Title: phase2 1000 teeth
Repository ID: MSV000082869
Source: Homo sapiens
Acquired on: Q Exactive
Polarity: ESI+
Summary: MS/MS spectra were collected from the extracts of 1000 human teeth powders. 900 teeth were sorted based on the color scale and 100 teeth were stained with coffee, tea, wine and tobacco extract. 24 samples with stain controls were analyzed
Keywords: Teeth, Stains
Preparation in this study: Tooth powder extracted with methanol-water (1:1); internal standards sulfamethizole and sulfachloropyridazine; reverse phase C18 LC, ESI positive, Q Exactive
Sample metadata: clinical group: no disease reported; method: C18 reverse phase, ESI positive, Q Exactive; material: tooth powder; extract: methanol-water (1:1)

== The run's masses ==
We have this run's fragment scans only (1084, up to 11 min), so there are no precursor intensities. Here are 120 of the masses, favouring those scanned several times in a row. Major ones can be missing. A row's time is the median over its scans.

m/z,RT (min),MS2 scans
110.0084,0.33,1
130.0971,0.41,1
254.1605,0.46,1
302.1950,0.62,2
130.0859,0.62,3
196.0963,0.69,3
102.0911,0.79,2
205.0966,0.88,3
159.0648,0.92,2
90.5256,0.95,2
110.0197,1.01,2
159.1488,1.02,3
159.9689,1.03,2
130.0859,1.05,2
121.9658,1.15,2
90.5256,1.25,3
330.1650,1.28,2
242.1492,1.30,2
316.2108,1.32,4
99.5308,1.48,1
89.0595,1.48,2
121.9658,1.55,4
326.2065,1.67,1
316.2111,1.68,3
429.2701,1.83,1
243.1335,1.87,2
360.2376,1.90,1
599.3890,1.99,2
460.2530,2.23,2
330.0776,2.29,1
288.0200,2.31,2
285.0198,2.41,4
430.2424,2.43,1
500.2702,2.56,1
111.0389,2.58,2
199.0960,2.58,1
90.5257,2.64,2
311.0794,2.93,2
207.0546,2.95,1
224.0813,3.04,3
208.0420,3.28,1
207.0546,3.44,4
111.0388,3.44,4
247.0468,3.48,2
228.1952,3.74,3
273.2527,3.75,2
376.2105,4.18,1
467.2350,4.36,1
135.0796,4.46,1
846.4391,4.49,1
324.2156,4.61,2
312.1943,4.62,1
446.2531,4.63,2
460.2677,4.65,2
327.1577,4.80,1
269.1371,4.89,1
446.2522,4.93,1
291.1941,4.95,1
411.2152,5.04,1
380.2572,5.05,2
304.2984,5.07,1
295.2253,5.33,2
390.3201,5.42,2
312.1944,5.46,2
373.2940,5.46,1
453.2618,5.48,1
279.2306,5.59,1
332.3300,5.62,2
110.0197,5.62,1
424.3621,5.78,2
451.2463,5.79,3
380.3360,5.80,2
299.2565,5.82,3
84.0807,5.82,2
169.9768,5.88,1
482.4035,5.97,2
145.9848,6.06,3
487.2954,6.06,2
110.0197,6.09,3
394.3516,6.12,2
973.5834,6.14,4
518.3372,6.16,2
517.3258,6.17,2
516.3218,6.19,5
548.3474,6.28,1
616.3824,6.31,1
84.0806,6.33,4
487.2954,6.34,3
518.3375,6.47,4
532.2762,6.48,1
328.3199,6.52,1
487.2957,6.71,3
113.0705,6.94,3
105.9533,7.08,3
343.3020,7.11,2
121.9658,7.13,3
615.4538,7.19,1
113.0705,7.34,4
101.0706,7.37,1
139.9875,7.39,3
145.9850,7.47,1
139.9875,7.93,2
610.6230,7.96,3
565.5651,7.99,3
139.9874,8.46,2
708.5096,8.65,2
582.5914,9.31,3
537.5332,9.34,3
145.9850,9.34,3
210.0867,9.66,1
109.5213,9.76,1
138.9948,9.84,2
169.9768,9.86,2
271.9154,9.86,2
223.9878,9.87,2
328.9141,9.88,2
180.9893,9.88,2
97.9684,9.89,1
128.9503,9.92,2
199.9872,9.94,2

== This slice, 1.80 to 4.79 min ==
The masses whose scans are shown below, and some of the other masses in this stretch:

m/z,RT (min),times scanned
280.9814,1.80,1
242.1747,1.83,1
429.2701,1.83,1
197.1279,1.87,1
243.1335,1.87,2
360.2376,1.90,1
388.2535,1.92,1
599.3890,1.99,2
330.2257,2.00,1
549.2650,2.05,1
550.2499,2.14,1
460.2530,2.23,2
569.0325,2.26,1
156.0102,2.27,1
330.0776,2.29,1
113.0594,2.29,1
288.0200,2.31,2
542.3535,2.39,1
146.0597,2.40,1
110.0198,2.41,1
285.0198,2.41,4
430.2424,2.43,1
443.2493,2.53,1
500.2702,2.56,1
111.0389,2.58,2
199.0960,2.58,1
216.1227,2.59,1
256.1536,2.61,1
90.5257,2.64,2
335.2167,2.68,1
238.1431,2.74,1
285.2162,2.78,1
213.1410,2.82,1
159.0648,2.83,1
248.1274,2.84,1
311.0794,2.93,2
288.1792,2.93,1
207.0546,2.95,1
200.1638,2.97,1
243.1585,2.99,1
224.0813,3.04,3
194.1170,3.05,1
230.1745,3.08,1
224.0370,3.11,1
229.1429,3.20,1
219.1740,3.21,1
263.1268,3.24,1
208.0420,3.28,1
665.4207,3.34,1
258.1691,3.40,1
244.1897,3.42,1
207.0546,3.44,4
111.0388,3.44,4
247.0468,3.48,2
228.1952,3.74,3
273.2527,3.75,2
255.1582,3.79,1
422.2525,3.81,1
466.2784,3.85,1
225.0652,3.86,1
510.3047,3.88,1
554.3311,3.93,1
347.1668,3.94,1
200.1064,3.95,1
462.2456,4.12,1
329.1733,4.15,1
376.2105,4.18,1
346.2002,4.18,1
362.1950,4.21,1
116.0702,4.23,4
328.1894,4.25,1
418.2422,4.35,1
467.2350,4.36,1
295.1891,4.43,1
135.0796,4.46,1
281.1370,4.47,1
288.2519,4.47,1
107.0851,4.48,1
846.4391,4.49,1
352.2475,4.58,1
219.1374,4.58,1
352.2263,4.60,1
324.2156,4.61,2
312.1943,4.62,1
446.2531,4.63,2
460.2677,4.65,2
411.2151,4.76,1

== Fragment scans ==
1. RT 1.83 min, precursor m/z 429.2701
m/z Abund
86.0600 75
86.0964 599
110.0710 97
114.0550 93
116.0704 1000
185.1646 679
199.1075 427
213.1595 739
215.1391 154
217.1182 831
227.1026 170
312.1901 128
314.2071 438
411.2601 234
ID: C20H37N4O6+; most likely C20H36N4O6 as [M+H]+. No structure assigned.
Peaks: 86.0600 C4H8NO+; 86.0964 C5H12N+; 110.0710 C5H8N3+; 114.0550 C5H8NO2+; 116.0704 C5H10NO2+; 185.1646 C10H21N2O+; 199.1075 C9H15N2O3+; 213.1595 C11H21N2O2+; 215.1391 C10H19N2O3+; 217.1182 C9H17N2O4+; 227.1026 C10H15N2O4+; 312.1901 C15H26N3O4+; 314.2071 C15H28N3O4+; 411.2601 C20H35N4O5+ (H2O lost)

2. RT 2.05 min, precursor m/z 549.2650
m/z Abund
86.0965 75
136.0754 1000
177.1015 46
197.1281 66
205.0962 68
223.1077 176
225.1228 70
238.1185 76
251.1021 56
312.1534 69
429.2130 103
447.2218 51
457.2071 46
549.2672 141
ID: C25H37N6O8+; most likely C25H36N6O8 as [M+H]+. No structure assigned. Likely class: Polypeptides.
Peaks: 86.0965 C5H12N+; 136.0754 C8H10NO+; 177.1015 C10H13N2O+; 197.1281 C10H17N2O2+; 205.0962 C11H13N2O2+; 223.1077 C11H15N2O3+; 225.1228 C11H17N2O3+; 238.1185 C11H16N3O3+; 429.2130 C22H29N4O5+; 447.2218 C22H31N4O6+; 457.2071 C23H29N4O6+ (C2H8N2O2 lost); 549.2672 precursor

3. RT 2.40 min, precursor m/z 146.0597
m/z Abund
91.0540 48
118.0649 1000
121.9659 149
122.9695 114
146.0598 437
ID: The ion is C9H8NO+.
Peaks: 91.0540 C7H7+ (C2HNO lost); 118.0649 C8H8N+ (CO lost); 146.0598 precursor

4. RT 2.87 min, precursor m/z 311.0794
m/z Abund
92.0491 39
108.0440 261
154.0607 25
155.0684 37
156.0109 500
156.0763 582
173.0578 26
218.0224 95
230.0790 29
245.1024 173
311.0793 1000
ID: [M+H]+ of Sulfadimethoxine (C12H14N4O4S); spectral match. COc1cc(NS(=O)(=O)c2ccc(N)cc2)nc(OC)n1. Compound class: Benzenoids > Benzene and substituted derivatives.
Peaks: 92.0491 C6H6N+; 108.0440 C6H6NO+; 154.0607 C6H8N3O2+; 156.0109 C6H6NO2S+; 156.0763 C6H10N3O2+; 218.0224 C6H8N3O4S+ (C6H7N lost); 245.1024 C12H13N4O2+ (H2O2S lost); 311.0793 precursor

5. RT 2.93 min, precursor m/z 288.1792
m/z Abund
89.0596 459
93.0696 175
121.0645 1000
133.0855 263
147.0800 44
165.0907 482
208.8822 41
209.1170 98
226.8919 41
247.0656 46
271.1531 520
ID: The ion is C14H26NO5+. Likely class: Phenol ethers.
Peaks: 89.0596 C4H9O2+; 93.0696 C7H9+; 121.0645 C8H9O+; 133.0855 C6H13O3+; 147.0800 C10H11O+; 209.1170 C12H17O3+; 271.1531 C14H23O5+ (NH3 lost)

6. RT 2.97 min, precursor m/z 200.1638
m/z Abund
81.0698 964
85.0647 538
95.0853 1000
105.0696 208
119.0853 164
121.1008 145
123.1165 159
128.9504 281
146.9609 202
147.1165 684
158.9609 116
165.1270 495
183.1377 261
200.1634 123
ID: The ion is C11H22NO2+.
Peaks: 81.0698 C6H9+; 85.0647 C5H9O+; 95.0853 C7H11+; 105.0696 C8H9+; 119.0853 C9H11+; 121.1008 C9H13+; 123.1165 C9H15+ (C2H7NO2 lost); 147.1165 C11H15+ (2 H2O + NH3 lost); 165.1270 C11H17O+ (H2O + NH3 lost); 183.1377 C11H19O2+ (NH3 lost); 200.1634 precursor

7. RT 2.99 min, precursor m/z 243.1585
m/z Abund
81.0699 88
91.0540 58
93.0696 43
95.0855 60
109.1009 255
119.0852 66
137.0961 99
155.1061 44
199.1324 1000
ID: The ion is C13H23O4+.
Chance of each structure for C13H22O4 [M+H]+: 0.26 ethenyl 8-(1,3-dioxolan-2-yl)octanoate, C=COC(=O)CCCCCCCC1OCCO1; 0.07 C=COCCOC(=O)CCCCCCCC=O (in silico); 0.04 O=C1CCCCCCC=COCCOCCO1 (in silico); 0.63 something else
Peaks: 81.0699 C6H9+; 91.0540 C7H7+; 93.0696 C7H9+; 95.0855 C7H11+; 109.1009 C8H13+; 119.0852 C9H11+; 137.0961 C9H13O+; 155.1061 C9H15O2+ (C4H8O2 lost); 199.1324 C11H19O3+ (C2H4O lost)

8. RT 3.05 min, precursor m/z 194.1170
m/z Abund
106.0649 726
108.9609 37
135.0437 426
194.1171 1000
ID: C11H16NO2+; most likely C11H15NO2 as [M+H]+. No structure assigned.
Chance of each structure for C11H15NO2 [M+H]+: 0.12 ethyl 3-(4-aminophenyl)propanoate, CCOC(=O)CCc1ccc(N)cc1; 0.88 something else
Peaks: 106.0649 C7H8N+ (C4H8O2 lost); 135.0437 C8H7O2+ (C3H9N lost); 194.1171 precursor

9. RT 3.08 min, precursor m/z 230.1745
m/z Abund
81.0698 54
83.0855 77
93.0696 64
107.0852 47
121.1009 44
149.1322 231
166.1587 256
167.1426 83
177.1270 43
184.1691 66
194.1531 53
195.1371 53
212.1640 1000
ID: C12H24NO3+; most likely C12H23NO3 as [M+H]+. No structure assigned. Likely class: Fatty Acyls.
Chance of each structure for C12H23NO3 [M+H]+: 0.21 12-amino-12-oxododecanoic acid, NC(=O)CCCCCCCCCCC(=O)O (in silico); 0.79 something else
Peaks: 81.0698 C6H9+; 83.0855 C6H11+; 93.0696 C7H9+; 107.0852 C8H11+; 121.1009 C9H13+; 149.1322 C11H17+; 166.1587 C11H20N+ (CH2O2 + H2O lost); 167.1426 C11H19O+ (CH5NO2 lost); 177.1270 C12H17O+ (2 H2O + NH3 lost); 184.1691 C11H22NO+ (CH2O2 lost); 194.1531 C12H20NO+ (2 H2O lost); 195.1371 C12H19O2+ (H2O + NH3 lost); 212.1640 C12H22NO2+ (H2O lost)

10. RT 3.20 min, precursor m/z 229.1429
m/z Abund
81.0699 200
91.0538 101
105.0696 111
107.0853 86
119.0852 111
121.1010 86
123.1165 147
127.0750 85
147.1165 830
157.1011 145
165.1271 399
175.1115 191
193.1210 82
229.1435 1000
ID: C12H20O4, [M+H]+: FA 12:2;O2 or an isomer (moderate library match). Class: fatty acid.
Peaks: 81.0699 C6H9+; 91.0538 C7H7+; 105.0696 C8H9+; 107.0853 C8H11+; 119.0852 C9H11+; 121.1010 C9H13+; 123.1165 C9H15+; 127.0750 C7H11O2+; 147.1165 C11H15+; 157.1011 C12H13+; 165.1271 C11H17O+ (CH2O2 + H2O lost); 175.1115 C12H15O+ (3 H2O lost); 193.1210 C12H17O2+ (2 H2O lost); 229.1435 precursor

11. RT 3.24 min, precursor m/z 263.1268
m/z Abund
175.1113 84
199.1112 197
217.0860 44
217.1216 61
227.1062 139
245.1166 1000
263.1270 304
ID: C15H19O4+; most likely C15H18O4 as [M+H]+. No structure assigned.
Peaks: 175.1113 C12H15O+ (C3H4O3 lost); 199.1112 C14H15O+ (CH2O2 + H2O lost); 217.0860 C13H13O3+ (C2H6O lost); 217.1216 C14H17O2+ (CH2O2 lost); 227.1062 C15H15O2+ (2 H2O lost); 245.1166 C15H17O3+ (H2O lost); 263.1270 precursor

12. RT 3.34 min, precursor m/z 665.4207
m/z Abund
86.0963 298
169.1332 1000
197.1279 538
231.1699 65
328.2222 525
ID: C33H57N6O8+; most likely C33H56N6O8 as [M+H]+. No structure assigned. Likely class: Polypeptides.
Peaks: 86.0963 C5H12N+; 169.1332 C9H17N2O+; 197.1279 C10H17N2O2+; 231.1699 C11H23N2O3+; 328.2222 C16H30N3O4+

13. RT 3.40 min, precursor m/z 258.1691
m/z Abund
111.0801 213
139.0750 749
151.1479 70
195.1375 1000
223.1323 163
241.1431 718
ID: The ion is C13H24NO4+.
Peaks: 111.0801 C7H11O+; 139.0750 C8H11O2+; 151.1479 C11H19+; 195.1375 C12H19O2+ (CH5NO2 lost); 223.1323 C13H19O3+ (H2O + NH3 lost); 241.1431 C13H21O4+ (NH3 lost)

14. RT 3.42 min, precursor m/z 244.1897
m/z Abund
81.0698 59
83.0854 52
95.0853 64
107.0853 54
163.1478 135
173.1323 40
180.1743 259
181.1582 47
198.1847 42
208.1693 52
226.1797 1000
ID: C13H26NO3+; most likely C13H25NO3 as [M+H]+. No structure assigned. Likely class: Fatty Acyls.
Chance of each structure for C13H25NO3 [M+H]+: 0.21 13-amino-13-oxotridecanoic acid, NC(=O)CCCCCCCCCCCC(=O)O (in silico); 0.79 something else
Peaks: 81.0698 C6H9+; 83.0854 C6H11+; 95.0853 C7H11+; 107.0853 C8H11+; 163.1478 C12H19+; 173.1323 C13H17+; 180.1743 C12H22N+ (CH2O2 + H2O lost); 181.1582 C12H21O+ (CH5NO2 lost); 198.1847 C12H24NO+ (CH2O2 lost); 208.1693 C13H22NO+ (2 H2O lost); 226.1797 C13H24NO2+ (H2O lost)

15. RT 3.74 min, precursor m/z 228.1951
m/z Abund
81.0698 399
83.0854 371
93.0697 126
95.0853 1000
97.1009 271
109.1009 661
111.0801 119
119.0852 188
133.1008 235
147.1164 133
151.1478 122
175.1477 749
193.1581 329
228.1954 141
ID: The ion is C13H26NO2+. Likely class: Fatty Acyls.
Peaks: 81.0698 C6H9+; 83.0854 C6H11+; 93.0697 C7H9+; 95.0853 C7H11+; 97.1009 C7H13+; 109.1009 C8H13+; 111.0801 C7H11O+; 119.0852 C9H11+; 133.1008 C10H13+; 147.1164 C11H15+; 151.1478 C11H19+ (C2H7NO2 lost); 175.1477 C13H19+ (2 H2O + NH3 lost); 193.1581 C13H21O+ (H2O + NH3 lost); 228.1954 precursor

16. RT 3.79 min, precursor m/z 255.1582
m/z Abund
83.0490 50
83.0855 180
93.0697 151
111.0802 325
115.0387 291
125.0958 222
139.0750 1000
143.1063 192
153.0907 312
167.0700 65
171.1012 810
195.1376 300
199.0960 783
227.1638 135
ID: The ion is C14H23O4+.
Peaks: 83.0490 C5H7O+; 83.0855 C6H11+; 93.0697 C7H9+; 111.0802 C7H11O+; 115.0387 C5H7O3+; 125.0958 C8H13O+; 139.0750 C8H11O2+; 143.1063 C8H15O2+; 153.0907 C9H13O2+; 167.0700 C9H11O3+ (C5H12O lost); 171.1012 C9H15O3+ (C5H8O lost); 195.1376 C12H19O2+ (C2H4O2 lost); 199.0960 C10H15O4+ (C4H8 lost); 227.1638 C13H23O3+ (CO lost)

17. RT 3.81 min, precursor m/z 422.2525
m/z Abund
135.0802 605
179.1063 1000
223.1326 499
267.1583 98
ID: The ion is C23H36NO6+. Likely class: Benzene and substituted derivatives.
Peaks: 135.0802 C9H11O+; 179.1063 C11H15O2+; 223.1326 C13H19O3+; 267.1583 C15H23O4+

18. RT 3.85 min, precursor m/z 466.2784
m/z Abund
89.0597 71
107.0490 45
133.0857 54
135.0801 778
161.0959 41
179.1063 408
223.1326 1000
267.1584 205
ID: C25H40NO7+; most likely C25H36O7 as [M+NH4]+. No structure assigned. Likely class: Benzene and substituted derivatives.
Chance of each structure for C25H36O7 [M+NH4]+: 0.21 CC(C)(c1ccc(OCCOCCO)cc1)c1ccc(OCCOCCOCCO)cc1 (in silico); 0.79 something else
Peaks: 107.0490 C7H7O+; 135.0801 C9H11O+; 161.0959 C11H13O+; 179.1063 C11H15O2+; 223.1326 C13H19O3+; 267.1584 C15H23O4+

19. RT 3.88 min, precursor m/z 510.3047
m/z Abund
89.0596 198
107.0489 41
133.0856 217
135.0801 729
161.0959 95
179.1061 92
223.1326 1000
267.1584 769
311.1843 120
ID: C27H44NO8+; most likely C27H40O8 as [M+NH4]+. No structure assigned. Likely class: Benzene and substituted derivatives.
Chance of each structure for C27H40O8 [M+NH4]+: 0.25 CC(C)(c1ccc(OCCOCCOCCO)cc1)c1ccc(OCCOCCOCCO)cc1; 0.08 CC(C)(c1ccc(OCCOCCO)cc1)c1ccc(OCCOCCOCCOCCO)cc1 (in silico); 0.04 CCC(c1ccc(OCCOCCOCCO)cc1)c1ccc(OCCOCCOCCO)cc1; 0.63 something else
Peaks: 107.0489 C7H7O+; 135.0801 C9H11O+; 161.0959 C11H13O+; 179.1061 C11H15O2+; 223.1326 C13H19O3+; 267.1584 C15H23O4+; 311.1843 C17H27O5+

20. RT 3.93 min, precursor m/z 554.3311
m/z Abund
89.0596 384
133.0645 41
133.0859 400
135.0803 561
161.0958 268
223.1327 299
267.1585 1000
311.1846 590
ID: C29H48NO9+; most likely C29H44O9 as [M+NH4]+. No structure assigned. Likely class: Benzene and substituted derivatives.
Chance of each structure for C29H44O9 [M+NH4]+: 0.16 CC(C)(c1ccc(OCCOCCOCCO)cc1)c1ccc(OCCOCCOCCOCCO)cc1 (in silico); 0.06 CC(C)(c1ccc(OCCOCCOCCO)cc1)c1ccc(OCCOCCOCCO)c(CCO)c1; 0.78 something else
Peaks: 89.0596 C4H9O2+; 133.0645 C9H9O+; 133.0859 C6H13O3+; 135.0803 C9H11O+; 161.0958 C11H13O+; 223.1327 C13H19O3+; 267.1585 C15H23O4+; 311.1846 C17H27O5+

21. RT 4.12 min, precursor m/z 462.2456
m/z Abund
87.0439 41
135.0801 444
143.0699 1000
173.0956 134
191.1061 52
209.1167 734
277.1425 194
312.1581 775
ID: The ion is C25H36NO7+. Likely class: Benzene and substituted derivatives.
Peaks: 87.0439 C4H7O2+; 135.0801 C9H11O+; 143.0699 C7H11O3+; 173.0956 C12H13O+; 191.1061 C12H15O2+; 209.1167 C12H17O3+; 277.1425 C16H21O4+; 312.1581 C19H22NO3+

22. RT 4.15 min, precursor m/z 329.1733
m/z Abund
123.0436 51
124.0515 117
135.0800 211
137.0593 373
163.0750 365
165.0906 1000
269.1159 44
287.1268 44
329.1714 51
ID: The ion is C20H25O4+.
Peaks: 123.0436 C7H7O2+; 124.0515 C7H8O2+•; 135.0800 C9H11O+; 137.0593 C8H9O2+; 163.0750 C10H11O2+; 165.0906 C10H13O2+; 269.1159 C17H17O3+ (C3H8O lost); 287.1268 C17H19O4+ (C3H6 lost); 329.1714 precursor

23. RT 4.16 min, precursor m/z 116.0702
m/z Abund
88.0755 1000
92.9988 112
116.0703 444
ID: The ion is C5H10NO2+. May be an in-source fragment.
Peaks: 88.0755 C4H10NO+ (CO lost); 116.0703 precursor

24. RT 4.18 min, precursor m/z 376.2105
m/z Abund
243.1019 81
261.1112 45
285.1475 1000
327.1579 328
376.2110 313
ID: The ion is C21H30NO5+.
Peaks: 243.1019 C15H15O3+; 261.1112 C15H17O4+; 285.1475 C18H21O3+ (C3H9NO2 lost); 327.1579 C20H23O4+; 376.2110 precursor

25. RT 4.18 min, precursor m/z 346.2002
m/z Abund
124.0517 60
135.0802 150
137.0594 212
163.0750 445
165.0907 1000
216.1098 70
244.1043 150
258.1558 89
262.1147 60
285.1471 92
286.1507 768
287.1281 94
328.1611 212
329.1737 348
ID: The ion is C20H28NO4+.
Peaks: 135.0802 C9H11O+; 137.0594 C8H9O2+; 163.0750 C10H11O2+; 165.0907 C10H13O2+; 285.1471 C18H21O3+ (C2H7NO lost); 287.1281 C17H19O4+ (C3H9N lost); 329.1737 C20H25O4+ (NH3 lost)

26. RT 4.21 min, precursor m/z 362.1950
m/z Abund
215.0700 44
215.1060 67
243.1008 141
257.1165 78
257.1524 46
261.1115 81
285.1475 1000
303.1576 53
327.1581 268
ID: The ion is C20H28NO5+.
Peaks: 215.0700 C13H11O3+; 215.1060 C14H15O2+; 243.1008 C15H15O3+; 257.1165 C16H17O3+; 257.1524 C17H21O2+; 261.1115 C15H17O4+; 285.1475 C18H21O3+ (C2H7NO2 lost); 303.1576 C18H23O4+ (C2H5NO lost); 327.1581 C20H23O4+ (H2O + NH3 lost)

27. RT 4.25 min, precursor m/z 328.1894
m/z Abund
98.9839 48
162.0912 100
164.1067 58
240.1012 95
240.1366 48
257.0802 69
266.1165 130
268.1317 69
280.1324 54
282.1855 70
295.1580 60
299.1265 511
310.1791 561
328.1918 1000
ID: The ion is C20H26NO3+.
Peaks: 162.0912 C10H12NO+; 164.1067 C10H14NO+; 240.1012 C15H14NO2+ (C5H12O lost); 240.1366 C16H18NO+ (C4H8O2 lost); 266.1165 C17H16NO2+; 268.1317 C17H18NO2+ (C3H8O lost); 280.1324 C18H18NO2+; 282.1855 C19H24NO+ (CH2O2 lost); 310.1791 C20H24NO2+ (H2O lost); 328.1918 precursor

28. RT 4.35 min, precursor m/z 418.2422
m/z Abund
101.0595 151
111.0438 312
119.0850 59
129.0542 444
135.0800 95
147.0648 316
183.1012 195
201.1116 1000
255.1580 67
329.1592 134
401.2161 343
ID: C20H32O8, [M+NH4]+: (AA-BD)2 cylic or an isomer (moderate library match). O=C1CCCCC(=O)OCCCCOC(=O)CCCCC(=O)OCCCCO1.
Peaks: 101.0595 C5H9O2+; 111.0438 C6H7O2+; 129.0542 C6H9O3+; 147.0648 C6H11O4+; 183.1012 C10H15O3+; 201.1116 C10H17O4+; 255.1580 C14H23O4+; 401.2161 C20H33O8+ (NH3 lost)

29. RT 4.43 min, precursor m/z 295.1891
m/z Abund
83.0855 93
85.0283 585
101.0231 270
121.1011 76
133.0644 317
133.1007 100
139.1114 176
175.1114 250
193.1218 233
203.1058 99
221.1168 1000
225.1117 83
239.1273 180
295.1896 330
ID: The ion is C17H27O4+.
Peaks: 83.0855 C6H11+; 85.0283 C4H5O2+; 101.0231 C4H5O3+; 121.1011 C9H13+; 133.0644 C9H9O+; 133.1007 C10H13+; 139.1114 C9H15O+; 175.1114 C12H15O+; 193.1218 C12H17O2+; 221.1168 C13H17O3+ (C4H10O lost); 225.1117 C12H17O4+ (C5H10 lost); 239.1273 C13H19O4+ (C4H8 lost); 295.1896 precursor

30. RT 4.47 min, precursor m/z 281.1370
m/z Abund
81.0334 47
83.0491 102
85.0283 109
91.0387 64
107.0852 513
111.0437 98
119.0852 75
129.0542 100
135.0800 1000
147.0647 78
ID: The ion is C15H21O5+.
Chance of each structure for C15H22O6 [M+H-H2O]+: 0.09 Cc1ccc(C2OC(CO)C(O)C(C(O)CO)O2)cc1C; 0.05 Cc1ccc(C2OCC(O)C(C(O)C(O)CO)O2)c(C)c1; 0.86 something else
Peaks: 81.0334 C5H5O+; 83.0491 C5H7O+; 85.0283 C4H5O2+; 91.0387 C3H7O3+; 107.0852 C8H11+; 111.0437 C6H7O2+; 119.0852 C9H11+; 129.0542 C6H9O3+; 135.0800 C9H11O+; 147.0647 C6H11O4+

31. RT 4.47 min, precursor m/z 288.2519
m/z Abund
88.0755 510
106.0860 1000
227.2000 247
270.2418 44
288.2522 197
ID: Lauryl diethanolamide, CCCCCCCCCCCC(=O)N(CCO)CCO or a close isomer (C16H33NO3, [M+H]+). Likely class: Fatty Acyls.
Chance of each structure for C16H33NO3 [M+H]+: 0.16 Lauryl diethanolamide, CCCCCCCCCCCC(=O)N(CCO)CCO; 0.84 something else
Peaks: 88.0755 C4H10NO+; 106.0860 C4H12NO2+; 227.2000 C14H27O2+ (C2H7NO lost); 270.2418 C16H32NO2+ (H2O lost); 288.2522 precursor

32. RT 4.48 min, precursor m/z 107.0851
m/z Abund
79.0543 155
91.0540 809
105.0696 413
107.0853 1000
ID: The ion is C8H11+.
Chance of each structure for C8H12O [M+H-H2O]+: 0.07 2,5-dimethylcyclohexa-2,4-dien-1-ol, CC1=CC=C(C)C(O)C1; 0.06 1,5-dimethylcyclohexa-2,4-dien-1-ol, CC1=CC=CC(C)(O)C1; 0.05 1,4-dimethylcyclohexa-2,4-dien-1-ol, CC1=CCC(C)(O)C=C1; 0.82 something else
Peaks: 79.0543 C6H7+ (C2H4 lost); 91.0540 C7H7+ (CH4 lost); 107.0853 precursor

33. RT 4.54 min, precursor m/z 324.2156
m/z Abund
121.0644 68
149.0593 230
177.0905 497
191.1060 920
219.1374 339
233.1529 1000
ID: C18H30NO4+; most likely C18H26O4 as [M+NH4]+. No structure assigned.
Peaks: 121.0644 C8H9O+; 149.0593 C9H9O2+; 177.0905 C11H13O2+; 191.1060 C12H15O2+; 219.1374 C14H19O2+; 233.1529 C15H21O2+ (C3H9NO2 lost)

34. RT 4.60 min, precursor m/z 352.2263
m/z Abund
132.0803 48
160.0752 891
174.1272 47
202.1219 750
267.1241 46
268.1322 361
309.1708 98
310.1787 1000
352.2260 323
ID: C23H30NO2+; most likely C23H29NO2 as [M+H]+. No structure assigned.
Peaks: 132.0803 C9H10N+; 160.0752 C10H10NO+; 174.1272 C12H16N+; 202.1219 C13H16NO+; 268.1322 C17H18NO2+ (C6H12 lost); 310.1787 C20H24NO2+ (C3H6 lost); 352.2260 precursor

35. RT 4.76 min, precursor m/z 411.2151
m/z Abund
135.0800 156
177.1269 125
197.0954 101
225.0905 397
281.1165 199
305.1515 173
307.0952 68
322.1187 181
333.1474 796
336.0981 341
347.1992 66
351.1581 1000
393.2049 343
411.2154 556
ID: The ion is C25H31O5+.
Peaks: 135.0800 C9H11O+; 177.1269 C12H17O+; 197.0954 C14H13O+; 225.0905 C15H13O2+; 281.1165 C18H17O3+; 305.1515 C21H21O2+; 322.1187 C20H18O4+•; 333.1474 C22H21O3+; 347.1992 C24H27O2+ (CH2O2 + H2O lost); 351.1581 C22H23O4+ (C3H8O lost); 393.2049 C25H29O4+ (H2O lost); 411.2154 precursor

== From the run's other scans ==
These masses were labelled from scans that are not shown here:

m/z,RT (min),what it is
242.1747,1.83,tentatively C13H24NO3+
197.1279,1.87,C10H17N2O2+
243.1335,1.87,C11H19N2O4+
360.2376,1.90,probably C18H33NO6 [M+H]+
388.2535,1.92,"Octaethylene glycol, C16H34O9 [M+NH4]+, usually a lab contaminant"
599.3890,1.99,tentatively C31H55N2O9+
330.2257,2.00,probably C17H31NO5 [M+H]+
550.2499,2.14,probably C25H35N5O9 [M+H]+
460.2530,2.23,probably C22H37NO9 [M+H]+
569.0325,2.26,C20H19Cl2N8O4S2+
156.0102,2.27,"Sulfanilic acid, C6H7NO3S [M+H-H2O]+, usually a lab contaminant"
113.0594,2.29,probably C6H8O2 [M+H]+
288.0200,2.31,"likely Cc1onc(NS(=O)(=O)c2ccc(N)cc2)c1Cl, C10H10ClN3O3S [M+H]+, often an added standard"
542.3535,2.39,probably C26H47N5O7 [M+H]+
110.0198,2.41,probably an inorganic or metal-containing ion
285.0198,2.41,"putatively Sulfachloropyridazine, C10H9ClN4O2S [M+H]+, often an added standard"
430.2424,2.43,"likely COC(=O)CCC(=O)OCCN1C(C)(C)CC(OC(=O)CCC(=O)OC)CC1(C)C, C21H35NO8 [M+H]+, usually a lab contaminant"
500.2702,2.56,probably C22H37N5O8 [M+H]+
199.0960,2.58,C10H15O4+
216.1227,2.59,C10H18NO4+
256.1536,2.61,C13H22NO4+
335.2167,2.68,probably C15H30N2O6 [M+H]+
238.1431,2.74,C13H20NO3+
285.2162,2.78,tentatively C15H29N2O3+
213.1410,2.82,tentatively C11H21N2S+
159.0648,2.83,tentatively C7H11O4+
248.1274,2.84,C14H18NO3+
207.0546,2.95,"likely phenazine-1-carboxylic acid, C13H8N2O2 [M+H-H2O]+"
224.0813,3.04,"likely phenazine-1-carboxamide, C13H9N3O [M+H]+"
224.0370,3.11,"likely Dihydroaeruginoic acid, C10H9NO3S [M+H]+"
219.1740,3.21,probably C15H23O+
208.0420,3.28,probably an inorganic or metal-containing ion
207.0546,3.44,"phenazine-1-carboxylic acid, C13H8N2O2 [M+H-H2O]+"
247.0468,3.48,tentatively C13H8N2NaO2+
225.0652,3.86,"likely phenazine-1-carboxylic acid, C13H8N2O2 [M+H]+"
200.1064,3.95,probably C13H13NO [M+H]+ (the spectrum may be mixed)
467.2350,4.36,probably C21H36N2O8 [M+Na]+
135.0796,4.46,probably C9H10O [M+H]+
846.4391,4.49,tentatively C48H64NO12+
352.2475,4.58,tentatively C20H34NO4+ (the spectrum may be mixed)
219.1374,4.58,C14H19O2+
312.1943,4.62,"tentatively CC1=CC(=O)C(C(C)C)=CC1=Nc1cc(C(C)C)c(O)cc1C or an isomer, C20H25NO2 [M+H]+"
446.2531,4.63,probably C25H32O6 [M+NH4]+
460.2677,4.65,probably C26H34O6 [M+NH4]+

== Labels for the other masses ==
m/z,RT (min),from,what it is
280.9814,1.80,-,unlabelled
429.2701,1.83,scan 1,probably C20H36N4O6 [M+H]+
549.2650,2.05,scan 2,probably C25H36N6O8 [M+H]+
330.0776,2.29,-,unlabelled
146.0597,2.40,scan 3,C9H8NO+
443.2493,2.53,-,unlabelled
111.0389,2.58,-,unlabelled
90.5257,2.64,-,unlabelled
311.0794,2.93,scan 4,"putatively Sulfadimethoxine, C12H14N4O4S [M+H]+, often an added standard"
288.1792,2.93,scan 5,C14H26NO5+
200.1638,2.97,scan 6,C11H22NO2+
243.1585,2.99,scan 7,C13H23O4+
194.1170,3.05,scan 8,probably C11H15NO2 [M+H]+
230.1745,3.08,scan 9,probably C12H23NO3 [M+H]+
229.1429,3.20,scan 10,"tentatively FA 12:2;O2 or an isomer, C12H20O4 [M+H]+"
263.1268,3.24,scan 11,probably C15H18O4 [M+H]+
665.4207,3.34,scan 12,probably C33H56N6O8 [M+H]+
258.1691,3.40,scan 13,C13H24NO4+
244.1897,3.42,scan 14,probably C13H25NO3 [M+H]+
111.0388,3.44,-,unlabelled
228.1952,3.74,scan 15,C13H26NO2+
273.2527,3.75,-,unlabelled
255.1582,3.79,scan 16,C14H23O4+
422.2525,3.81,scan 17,C23H36NO6+
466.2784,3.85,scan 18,probably C25H36O7 [M+NH4]+
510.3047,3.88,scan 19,probably C27H40O8 [M+NH4]+
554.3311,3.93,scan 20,probably C29H44O9 [M+NH4]+
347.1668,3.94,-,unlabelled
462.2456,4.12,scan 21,C25H36NO7+
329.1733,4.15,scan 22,C20H25O4+
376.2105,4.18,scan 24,C21H30NO5+
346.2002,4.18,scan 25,C20H28NO4+
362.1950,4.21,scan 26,C20H28NO5+
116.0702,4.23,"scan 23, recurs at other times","C5H10NO2+ (perhaps background, or a peak's tail)"
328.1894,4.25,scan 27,C20H26NO3+
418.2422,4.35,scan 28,"tentatively (AA-BD)2 cylic or an isomer, C20H32O8 [M+NH4]+, usually a lab contaminant"
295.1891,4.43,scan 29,C17H27O4+
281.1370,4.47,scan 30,C15H21O5+
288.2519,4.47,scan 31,"Lauryl diethanolamide or an isomer, C16H33NO3 [M+H]+, usually a lab contaminant"
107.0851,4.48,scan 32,C8H11+
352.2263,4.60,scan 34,probably C23H29NO2 [M+H]+
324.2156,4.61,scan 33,probably C18H26O4 [M+NH4]+
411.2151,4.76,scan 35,C25H31O5+